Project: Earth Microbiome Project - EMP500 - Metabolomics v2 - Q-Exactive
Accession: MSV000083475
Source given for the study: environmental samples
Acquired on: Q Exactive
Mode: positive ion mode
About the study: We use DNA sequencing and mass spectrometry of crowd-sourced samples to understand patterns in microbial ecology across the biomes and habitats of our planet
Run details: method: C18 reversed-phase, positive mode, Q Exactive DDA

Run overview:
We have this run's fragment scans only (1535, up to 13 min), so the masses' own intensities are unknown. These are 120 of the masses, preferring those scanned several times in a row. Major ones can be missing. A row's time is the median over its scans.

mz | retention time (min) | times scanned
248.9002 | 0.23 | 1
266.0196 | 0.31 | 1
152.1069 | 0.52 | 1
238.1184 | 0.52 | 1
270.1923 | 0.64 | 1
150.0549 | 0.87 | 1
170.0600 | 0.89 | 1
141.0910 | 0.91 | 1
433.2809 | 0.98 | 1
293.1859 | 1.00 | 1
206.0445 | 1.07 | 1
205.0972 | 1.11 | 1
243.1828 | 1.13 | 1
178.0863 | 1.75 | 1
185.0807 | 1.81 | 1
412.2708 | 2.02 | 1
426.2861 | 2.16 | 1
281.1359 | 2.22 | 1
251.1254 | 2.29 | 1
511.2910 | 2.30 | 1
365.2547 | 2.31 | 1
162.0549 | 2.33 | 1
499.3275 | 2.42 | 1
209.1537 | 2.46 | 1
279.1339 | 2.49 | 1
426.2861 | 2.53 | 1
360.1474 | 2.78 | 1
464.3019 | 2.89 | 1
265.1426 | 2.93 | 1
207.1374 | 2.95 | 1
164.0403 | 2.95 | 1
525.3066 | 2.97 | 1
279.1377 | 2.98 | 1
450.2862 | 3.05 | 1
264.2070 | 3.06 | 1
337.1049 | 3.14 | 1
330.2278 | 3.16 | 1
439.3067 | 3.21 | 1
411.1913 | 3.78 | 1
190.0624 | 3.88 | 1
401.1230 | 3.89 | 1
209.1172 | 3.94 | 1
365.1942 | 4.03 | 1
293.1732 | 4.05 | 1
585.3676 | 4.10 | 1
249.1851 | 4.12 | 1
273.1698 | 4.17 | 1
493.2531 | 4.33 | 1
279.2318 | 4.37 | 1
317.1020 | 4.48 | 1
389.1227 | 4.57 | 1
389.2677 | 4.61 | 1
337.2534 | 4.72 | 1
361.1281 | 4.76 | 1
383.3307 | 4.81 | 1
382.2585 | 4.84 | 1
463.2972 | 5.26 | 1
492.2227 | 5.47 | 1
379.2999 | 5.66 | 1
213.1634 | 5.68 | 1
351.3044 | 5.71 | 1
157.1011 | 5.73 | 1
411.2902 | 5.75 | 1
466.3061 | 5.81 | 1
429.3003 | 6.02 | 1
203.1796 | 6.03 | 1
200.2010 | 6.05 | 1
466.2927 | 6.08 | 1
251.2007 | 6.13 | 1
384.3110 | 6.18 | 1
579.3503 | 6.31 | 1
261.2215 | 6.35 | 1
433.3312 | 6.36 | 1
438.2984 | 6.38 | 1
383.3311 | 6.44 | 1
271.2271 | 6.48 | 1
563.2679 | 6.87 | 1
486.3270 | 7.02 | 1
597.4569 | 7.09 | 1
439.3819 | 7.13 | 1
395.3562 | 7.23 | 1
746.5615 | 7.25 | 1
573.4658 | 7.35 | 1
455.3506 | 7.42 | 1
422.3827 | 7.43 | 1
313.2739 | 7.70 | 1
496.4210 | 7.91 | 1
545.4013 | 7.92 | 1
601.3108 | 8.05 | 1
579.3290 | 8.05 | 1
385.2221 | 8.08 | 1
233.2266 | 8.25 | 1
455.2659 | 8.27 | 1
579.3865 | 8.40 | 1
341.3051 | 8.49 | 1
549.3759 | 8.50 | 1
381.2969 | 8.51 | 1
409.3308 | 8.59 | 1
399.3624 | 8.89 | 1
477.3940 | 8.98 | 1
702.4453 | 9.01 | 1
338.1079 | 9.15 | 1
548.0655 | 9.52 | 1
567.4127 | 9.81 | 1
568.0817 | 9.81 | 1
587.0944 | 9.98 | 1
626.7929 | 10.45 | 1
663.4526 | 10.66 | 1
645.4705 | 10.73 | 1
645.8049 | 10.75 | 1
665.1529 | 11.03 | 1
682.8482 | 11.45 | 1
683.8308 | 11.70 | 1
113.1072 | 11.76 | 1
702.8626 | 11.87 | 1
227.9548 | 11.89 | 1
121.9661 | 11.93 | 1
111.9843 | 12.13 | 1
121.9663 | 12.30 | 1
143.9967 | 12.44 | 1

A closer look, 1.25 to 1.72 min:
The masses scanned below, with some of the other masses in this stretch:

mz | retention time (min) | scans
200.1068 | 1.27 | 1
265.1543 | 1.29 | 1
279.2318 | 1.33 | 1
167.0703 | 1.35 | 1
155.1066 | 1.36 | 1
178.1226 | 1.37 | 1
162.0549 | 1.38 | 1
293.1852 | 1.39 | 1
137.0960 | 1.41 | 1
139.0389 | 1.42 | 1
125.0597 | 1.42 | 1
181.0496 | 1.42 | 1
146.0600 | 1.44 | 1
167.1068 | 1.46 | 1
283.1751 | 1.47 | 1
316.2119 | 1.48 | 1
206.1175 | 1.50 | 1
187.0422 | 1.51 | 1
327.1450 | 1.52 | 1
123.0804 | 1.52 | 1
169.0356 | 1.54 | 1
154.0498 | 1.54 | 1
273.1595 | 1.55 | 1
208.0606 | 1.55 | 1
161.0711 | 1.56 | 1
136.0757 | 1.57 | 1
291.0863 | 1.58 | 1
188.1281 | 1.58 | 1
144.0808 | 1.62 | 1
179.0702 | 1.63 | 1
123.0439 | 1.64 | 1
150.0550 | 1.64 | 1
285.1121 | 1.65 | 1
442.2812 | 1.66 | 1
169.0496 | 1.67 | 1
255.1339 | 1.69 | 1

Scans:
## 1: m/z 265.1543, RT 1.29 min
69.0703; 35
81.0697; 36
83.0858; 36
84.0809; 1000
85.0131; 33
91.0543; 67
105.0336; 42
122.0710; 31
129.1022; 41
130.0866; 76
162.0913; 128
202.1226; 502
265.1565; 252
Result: Fragments: 202.1226 C13H16NO+, 162.0913 C10H12NO+, 130.0866 C6H12NO2+, 84.0809 C5H10N+. Likely formula C14H20N2O3 ([M+H]+, ion C14H21N2O3+). Confidence 0.95. Class: Carboxylic acids and derivatives.
Possible structures for C14H20N2O3 [M+H]+ (probability): 2-amino-6-[(2-phenylacetyl)amino]hexanoic acid, NC(CCCCNC(=O)Cc1ccccc1)C(=O)O (in silico): 0.21; other: 0.79

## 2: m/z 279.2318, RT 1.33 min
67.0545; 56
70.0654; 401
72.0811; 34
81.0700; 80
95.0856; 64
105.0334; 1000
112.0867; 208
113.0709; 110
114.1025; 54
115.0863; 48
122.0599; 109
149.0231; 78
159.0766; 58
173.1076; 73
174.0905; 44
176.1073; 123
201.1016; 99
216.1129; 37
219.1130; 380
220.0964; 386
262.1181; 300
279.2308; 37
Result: Fragments with one fitting formula: 95.0856 C7H11+, 81.0700 C6H9+, 70.0654 C4H8N+, 67.0545 C5H7+. Possible markers: 70.0654 (proline immonium).

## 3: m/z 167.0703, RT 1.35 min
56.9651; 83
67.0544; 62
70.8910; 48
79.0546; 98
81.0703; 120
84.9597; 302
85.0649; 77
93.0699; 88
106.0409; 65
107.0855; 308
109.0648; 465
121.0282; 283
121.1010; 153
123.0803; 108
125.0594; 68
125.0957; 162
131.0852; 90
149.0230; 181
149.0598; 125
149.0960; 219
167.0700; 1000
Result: Assigned product ions: 149.0598 C9H9O2+, 121.0282 C7H5O2+, 109.0648 C7H9O+. Likely formula C9H10O3 ([M+H]+, ion C9H11O3+). Confidence 0.83.
Possible structures for C9H10O3 [M+H]+ (probability): 4-Methoxybenzyl formate, COc1ccc(COC=O)cc1: 0.09; 3-(4-hydroxyphenyl)propionic acid, O=C(O)CCc1ccc(O)cc1: 0.07; COC(C(=O)O)c1ccccc1: 0.03; other: 0.81

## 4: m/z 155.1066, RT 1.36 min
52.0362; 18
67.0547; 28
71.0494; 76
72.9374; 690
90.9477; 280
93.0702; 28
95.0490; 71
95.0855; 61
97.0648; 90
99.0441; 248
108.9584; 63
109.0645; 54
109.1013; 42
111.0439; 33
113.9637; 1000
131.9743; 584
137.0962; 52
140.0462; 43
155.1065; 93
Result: Peaks explained: 99.0441 C5H7O2+, 97.0648 C6H9O+, 71.0494 C4H7O+. Likely formula C9H14O2 ([M+H]+, ion C9H15O2+). Some main peaks are unassigned, so the spectrum may be mixed.

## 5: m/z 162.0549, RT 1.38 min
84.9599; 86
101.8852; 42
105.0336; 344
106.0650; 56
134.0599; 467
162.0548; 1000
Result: Likely formula C9H7NO2 ([M+H]+, ion C9H8NO2+). Confidence 0.90.
Possible structures for C9H7NO2 [M+H]+ (probability): 2-phenyloxazol-5(4H)-one, O=C1CN=C(c2ccccc2)O1: 0.11; 4a,5-dihydroisoquinoline-4,6-dione, O=C1C=CC2=CN=CC(=O)C2C1: 0.06; 2,7b-dihydro-1aH-oxireno[2,3-c]isoquinolin-3-one, O=C1NC2OC2c2ccccc21: 0.05; N-Methylphthalimide, CN1C(=O)c2ccccc2C1=O: 0.04; other: 0.74

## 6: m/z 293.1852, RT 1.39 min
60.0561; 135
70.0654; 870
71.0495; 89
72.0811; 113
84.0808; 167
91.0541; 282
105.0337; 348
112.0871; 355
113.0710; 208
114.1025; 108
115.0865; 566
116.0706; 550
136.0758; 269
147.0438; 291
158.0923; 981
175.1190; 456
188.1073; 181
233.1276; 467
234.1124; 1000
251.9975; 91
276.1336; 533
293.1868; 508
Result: Mass differences fit C3H9N to 234.1124. Fragments with one fitting formula: 116.0706 C5H10NO2+, 115.0865 C5H11N2O+, 112.0871 C5H10N3+, 91.0541 C7H7+, 70.0654 C4H8N+. Possible markers: 91.0541 (benzyl or tropylium), 70.0654 (proline immonium).

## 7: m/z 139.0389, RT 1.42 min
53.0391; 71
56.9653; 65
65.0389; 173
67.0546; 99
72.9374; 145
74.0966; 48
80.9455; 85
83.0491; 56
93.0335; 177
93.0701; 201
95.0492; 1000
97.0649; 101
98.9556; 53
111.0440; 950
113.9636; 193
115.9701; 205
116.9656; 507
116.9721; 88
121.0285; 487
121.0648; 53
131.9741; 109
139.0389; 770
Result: Assigned product ions: 121.0285 C7H5O2+, 111.0440 C6H7O2+, 95.0492 C6H7O+. Likely formula C7H6O3 ([M+H]+, ion C7H7O3+). Confidence 0.81.
Possible structures for C7H6O3 [M+H]+ (probability): 3,4-Dihydroxybenzaldehyde, O=Cc1ccc(O)c(O)c1: 0.37; 2,5-Dihydroxybenzaldehyde, O=Cc1cc(O)ccc1O: 0.11; 2,3-Dihydroxybenzaldehyde, O=Cc1cccc(O)c1O: 0.10; 3,5-Dihydroxybenzaldehyde, O=Cc1cc(O)cc(O)c1: 0.04; other: 0.38

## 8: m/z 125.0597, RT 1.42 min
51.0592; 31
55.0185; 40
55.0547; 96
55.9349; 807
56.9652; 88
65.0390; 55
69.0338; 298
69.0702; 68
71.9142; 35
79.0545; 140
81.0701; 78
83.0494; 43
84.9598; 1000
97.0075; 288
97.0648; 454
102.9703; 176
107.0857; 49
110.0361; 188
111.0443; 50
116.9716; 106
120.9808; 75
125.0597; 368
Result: Assigned product ions: 97.0648 C6H9O+, 79.0545 C6H7+, 69.0338 C4H5O+, 55.0547 C4H7+. The ion is C7H9O2+. Some main peaks are unassigned, so the spectrum may be mixed.

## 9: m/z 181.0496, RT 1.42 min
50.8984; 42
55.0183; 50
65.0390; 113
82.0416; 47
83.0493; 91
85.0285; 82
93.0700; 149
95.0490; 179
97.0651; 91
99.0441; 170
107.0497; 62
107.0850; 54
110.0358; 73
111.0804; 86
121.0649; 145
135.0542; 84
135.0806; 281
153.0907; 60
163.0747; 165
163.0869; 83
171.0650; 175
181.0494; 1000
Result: Assigned product ions: 99.0441 C5H7O2+, 95.0490 C6H7O+. The ion is C9H9O4+. Confidence 1.00.

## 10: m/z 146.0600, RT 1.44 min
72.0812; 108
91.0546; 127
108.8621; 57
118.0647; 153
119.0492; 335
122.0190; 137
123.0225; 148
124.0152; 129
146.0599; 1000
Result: The ion is C9H8NO+. Confidence 0.98. Class: Indoles and derivatives. A better scan would help confirm this.

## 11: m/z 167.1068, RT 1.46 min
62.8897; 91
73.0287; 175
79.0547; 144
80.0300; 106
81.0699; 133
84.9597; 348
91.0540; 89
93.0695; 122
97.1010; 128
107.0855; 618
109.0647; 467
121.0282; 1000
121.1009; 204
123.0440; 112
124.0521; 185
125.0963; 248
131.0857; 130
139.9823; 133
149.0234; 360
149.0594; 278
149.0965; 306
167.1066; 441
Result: Fragments: 149.0965 C10H13O+, 125.0963 C8H13O+, 121.1009 C9H13+, 109.0647 C7H9O+, 107.0855 C8H11+, 73.0287 C3H5O2+. Likely formula C10H14O2 ([M+H]+, ion C10H15O2+). Confidence 0.77.

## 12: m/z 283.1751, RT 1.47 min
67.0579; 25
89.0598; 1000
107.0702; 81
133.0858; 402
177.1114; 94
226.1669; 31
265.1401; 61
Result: Peaks explained: 177.1114 C8H17O4+, 133.0858 C6H13O3+, 107.0702 C4H11O3+, 89.0598 C4H9O2+. [M+H]+ of C12H26O7, probably Hexaethylene glycol, OCCOCCOCCOCCOCCOCCO. Confidence 0.82. Class: Organooxygen compounds.
Possible structures for C12H26O7 [M+H]+ (probability): Hexaethylene glycol, OCCOCCOCCOCCOCCOCCO: 0.82; other: 0.18

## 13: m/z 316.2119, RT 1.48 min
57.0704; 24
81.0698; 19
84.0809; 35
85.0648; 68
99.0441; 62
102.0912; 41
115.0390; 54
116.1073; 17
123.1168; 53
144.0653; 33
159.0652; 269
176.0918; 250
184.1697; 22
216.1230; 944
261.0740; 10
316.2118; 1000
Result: Tentatively COC(=O)CCC(=O)OCCN1C(C)(C)CC(O)CC1(C)C (C16H29NO5, [M+H]+). Confidence 0.66.
Possible structures for C16H29NO5 [M+H]+ (probability): COC(=O)CCC(=O)OCCN1C(C)(C)CC(O)CC1(C)C: 0.66; C=C(CC(=O)OC)OOCCN1C(C)(C)CC(O)CC1(C)C: 0.06; COC(=O)CCC(=O)OCCN1C(C)(C)CCC(O)C1(C)C: 0.03; other: 0.25

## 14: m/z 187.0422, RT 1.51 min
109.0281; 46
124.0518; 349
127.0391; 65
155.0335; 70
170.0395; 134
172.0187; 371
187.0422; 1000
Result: Assigned product ions: 127.0391 C6H7O3+, 109.0281 C6H5O2+. Likely formula C8H10O3S ([M+H]+, ion C8H11O3S+). Confidence 0.99. Class: Phenols.

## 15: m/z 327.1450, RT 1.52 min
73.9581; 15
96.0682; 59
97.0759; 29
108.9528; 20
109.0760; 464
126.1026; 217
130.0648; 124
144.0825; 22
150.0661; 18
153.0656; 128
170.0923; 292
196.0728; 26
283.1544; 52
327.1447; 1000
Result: Assigned product ions: 170.0923 C7H12N3O2+, 153.0656 C7H9N2O2+, 126.1026 C6H12N3+, 109.0760 C6H9N2+. Likely formula C17H18N4O3 ([M+H]+, ion C17H19N4O3+). Confidence 0.97. Class: Carboxylic acids and derivatives.
Possible structures for C17H18N4O3 [M+H]+ (probability): Cn1cncc1CC(NC(=O)Cc1c[nH]c2ccccc12)C(=O)O (in silico): 0.21; other: 0.79

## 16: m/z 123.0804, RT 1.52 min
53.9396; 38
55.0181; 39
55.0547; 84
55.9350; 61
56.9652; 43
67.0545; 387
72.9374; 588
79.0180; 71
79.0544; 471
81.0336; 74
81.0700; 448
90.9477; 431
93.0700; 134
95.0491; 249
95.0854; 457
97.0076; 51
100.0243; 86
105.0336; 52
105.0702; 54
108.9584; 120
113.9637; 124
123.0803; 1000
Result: Peaks explained: 95.0854 C7H11+, 79.0544 C6H7+. The ion is C8H11O+. Confidence 1.00.

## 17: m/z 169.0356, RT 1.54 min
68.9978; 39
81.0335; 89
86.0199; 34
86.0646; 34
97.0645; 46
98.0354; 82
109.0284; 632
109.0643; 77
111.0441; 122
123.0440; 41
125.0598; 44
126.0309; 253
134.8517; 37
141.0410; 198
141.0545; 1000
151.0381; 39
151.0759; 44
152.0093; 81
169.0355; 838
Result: Ion formula probably C5H5N4O3+. This spectrum alone may not be enough to confirm it.

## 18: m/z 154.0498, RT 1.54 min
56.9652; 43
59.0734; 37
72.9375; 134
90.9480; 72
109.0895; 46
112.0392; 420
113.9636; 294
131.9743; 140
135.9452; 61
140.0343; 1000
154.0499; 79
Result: Fragment formulas: 140.0343 C6H6NO3+, 112.0392 C5H6NO2+. Likely formula C7H7NO3 ([M+H]+, ion C7H8NO3+). Confidence 0.99. Class: Pyridines and derivatives.
Possible structures for C7H7NO3 [M+H]+ (probability): methyl 3-hydroxypyridine-2-carboxylate, COC(=O)c1ncccc1O: 0.09; methyl 5-hydroxypyridine-2-carboxylate, COC(=O)c1ccc(O)cn1: 0.06; methyl 4-methylidene-5-oxo-1H-pyrrole-2-carboxylate, C=C1C=C(C(=O)OC)NC1=O: 0.03; other: 0.82

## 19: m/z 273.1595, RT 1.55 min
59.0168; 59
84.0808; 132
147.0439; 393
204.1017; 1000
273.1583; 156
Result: Assigned product ions: 204.1017 C12H14NO2+, 147.0439 C9H7O2+, 84.0808 C5H10N+. Likely formula C16H20N2O2 ([M+H]+, ion C16H21N2O2+). Confidence 0.83.

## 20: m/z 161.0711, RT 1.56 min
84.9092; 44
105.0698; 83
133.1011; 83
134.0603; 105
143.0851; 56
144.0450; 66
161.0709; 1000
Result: Assigned product ions: 144.0450 C9H6NO+, 134.0603 C8H8NO+, 105.0698 C8H9+. Likely formula C9H8N2O ([M+H]+, ion C9H9N2O+). Confidence 0.84.
Possible structures for C9H8N2O [M+H]+ (probability): 6-amino-8aH-isoquinolin-1-one, NC1=CC2=CC=NC(=O)C2C=C1: 0.07; 4-phenyl-1,2-oxazol-5-amine, Nc1oncc1-c1ccccc1: 0.05; Nc1cc2c(O)cccc2cn1 (in silico): 0.03; other: 0.85

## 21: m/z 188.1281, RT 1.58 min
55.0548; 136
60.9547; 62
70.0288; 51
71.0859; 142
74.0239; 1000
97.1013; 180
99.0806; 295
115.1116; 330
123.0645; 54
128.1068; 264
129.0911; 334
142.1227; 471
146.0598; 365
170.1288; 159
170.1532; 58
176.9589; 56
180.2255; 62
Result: Fragments: 142.1227 C8H16NO+, 129.0911 C7H13O2+, 74.0239 C2H4NO2+. Tentatively 2-amino-4-oxononanoic acid, CCCCCC(=O)CC(N)C(=O)O (C9H17NO3, [M+H]+). Confidence 0.66. Class: Carboxylic acids and derivatives.
Possible structures for C9H17NO3 [M+H]+ (probability): 2-amino-4-oxononanoic acid, CCCCCC(=O)CC(N)C(=O)O: 0.66; other: 0.34

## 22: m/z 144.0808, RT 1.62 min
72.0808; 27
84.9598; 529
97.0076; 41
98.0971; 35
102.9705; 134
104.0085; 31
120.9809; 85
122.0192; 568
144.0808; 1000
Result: The ion is C10H10N+. A better scan would help confirm this. Some main peaks are unassigned, so the spectrum may be mixed.

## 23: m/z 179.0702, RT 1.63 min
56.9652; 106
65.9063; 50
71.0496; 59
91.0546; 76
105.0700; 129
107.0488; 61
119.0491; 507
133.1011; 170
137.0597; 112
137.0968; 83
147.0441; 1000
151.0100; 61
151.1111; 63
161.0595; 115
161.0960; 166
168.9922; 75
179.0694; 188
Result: Tentatively Methyl 4-hydroxycinnamate, COC(=O)C=Cc1ccc(O)cc1 (C10H10O3, [M+H]+). Confidence 0.63. Class: Cinnamic acids and derivatives.
Possible structures for C10H10O3 [M+H]+ (probability): Methyl 4-hydroxycinnamate, COC(=O)C=Cc1ccc(O)cc1: 0.63; methyl (2E)-3-(3-hydroxyphenyl)acrylate, COC(=O)C=Cc1cccc(O)c1: 0.04; other: 0.33

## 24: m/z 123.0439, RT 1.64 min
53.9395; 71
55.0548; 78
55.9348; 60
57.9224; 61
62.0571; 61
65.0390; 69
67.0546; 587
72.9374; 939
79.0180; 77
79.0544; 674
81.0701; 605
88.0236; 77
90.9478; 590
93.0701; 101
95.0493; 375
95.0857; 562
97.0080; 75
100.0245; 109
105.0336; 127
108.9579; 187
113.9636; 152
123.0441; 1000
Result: Likely formula C7H6O2 ([M+H]+, ion C7H7O2+).

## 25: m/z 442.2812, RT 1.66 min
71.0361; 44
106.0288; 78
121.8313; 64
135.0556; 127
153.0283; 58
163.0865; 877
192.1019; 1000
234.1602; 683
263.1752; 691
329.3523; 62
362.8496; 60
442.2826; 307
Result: Likely formula C24H35N5O3 ([M+H]+, ion C24H36N5O3+). Confidence 0.95.
Possible structures for C24H35N5O3 [M+H]+ (probability): O=C(Cc1ccc(O)cc1)NCCCNCCCCNCCCNC(=O)c1ccncc1 (in silico): 0.16; other: 0.84

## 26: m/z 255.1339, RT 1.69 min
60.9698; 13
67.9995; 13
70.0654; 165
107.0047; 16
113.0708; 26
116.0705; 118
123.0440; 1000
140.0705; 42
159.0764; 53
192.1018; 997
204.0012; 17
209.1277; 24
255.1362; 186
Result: Fragments: 192.1018 C11H14NO2+, 123.0440 C7H7O2+, 70.0654 C4H8N+. Likely formula C12H18N2O4 ([M+H]+, ion C12H19N2O4+). Confidence 0.96. Class: Carboxylic acids and derivatives.
Possible structures for C12H18N2O4 [M+H]+ (probability): CCc1ccc(C(=O)NCCCC(N)C(=O)O)o1 (in silico): 0.19; Cc1cc(C(=O)NCCCC(N)C(=O)O)oc1C (in silico): 0.03; other: 0.78

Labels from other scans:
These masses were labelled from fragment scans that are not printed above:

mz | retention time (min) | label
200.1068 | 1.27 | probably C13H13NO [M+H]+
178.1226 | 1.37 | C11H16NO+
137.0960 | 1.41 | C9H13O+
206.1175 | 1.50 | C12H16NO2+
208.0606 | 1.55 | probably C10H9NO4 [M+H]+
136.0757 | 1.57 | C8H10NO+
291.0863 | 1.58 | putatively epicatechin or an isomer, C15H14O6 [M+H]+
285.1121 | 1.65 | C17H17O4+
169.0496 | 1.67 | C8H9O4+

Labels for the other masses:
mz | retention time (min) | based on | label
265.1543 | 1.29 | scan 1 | probably C14H20N2O3 [M+H]+
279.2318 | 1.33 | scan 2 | unlabelled
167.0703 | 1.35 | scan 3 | probably C9H10O3 [M+H]+
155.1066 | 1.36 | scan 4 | probably C9H14O2 [M+H]+ (the spectrum may be mixed)
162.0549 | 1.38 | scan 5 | probably C9H7NO2 [M+H]+
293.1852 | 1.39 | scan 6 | unlabelled
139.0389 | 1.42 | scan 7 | probably C7H6O3 [M+H]+
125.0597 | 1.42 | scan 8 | probably C7H9O2+ (the spectrum may be mixed)
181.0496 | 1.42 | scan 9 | C9H9O4+
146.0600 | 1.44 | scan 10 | probably C9H8NO+
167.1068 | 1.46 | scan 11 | probably C10H14O2 [M+H]+
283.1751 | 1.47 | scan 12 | likely Hexaethylene glycol, C12H26O7 [M+H]+, usually a lab contaminant
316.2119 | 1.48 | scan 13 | tentatively COC(=O)CCC(=O)OCCN1C(C)(C)CC(O)CC1(C)C, C16H29NO5 [M+H]+, usually a lab contaminant
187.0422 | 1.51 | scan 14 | probably C8H10O3S [M+H]+
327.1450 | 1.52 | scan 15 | probably C17H18N4O3 [M+H]+
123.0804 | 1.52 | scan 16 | C8H11O+
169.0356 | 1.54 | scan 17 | tentatively C5H5N4O3+
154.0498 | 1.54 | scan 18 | probably C7H7NO3 [M+H]+
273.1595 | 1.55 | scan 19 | probably C16H20N2O2 [M+H]+
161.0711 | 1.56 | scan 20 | probably C9H8N2O [M+H]+
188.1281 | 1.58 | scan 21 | tentatively 2-amino-4-oxononanoic acid, C9H17NO3 [M+H]+
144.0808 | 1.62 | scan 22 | probably C10H10N+ (the spectrum may be mixed)
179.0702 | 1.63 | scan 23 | tentatively Methyl 4-hydroxycinnamate, C10H10O3 [M+H]+
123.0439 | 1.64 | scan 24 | probably C7H6O2 [M+H]+
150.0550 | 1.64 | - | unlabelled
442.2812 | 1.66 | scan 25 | probably C24H35N5O3 [M+H]+
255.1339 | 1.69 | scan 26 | probably C12H18N2O4 [M+H]+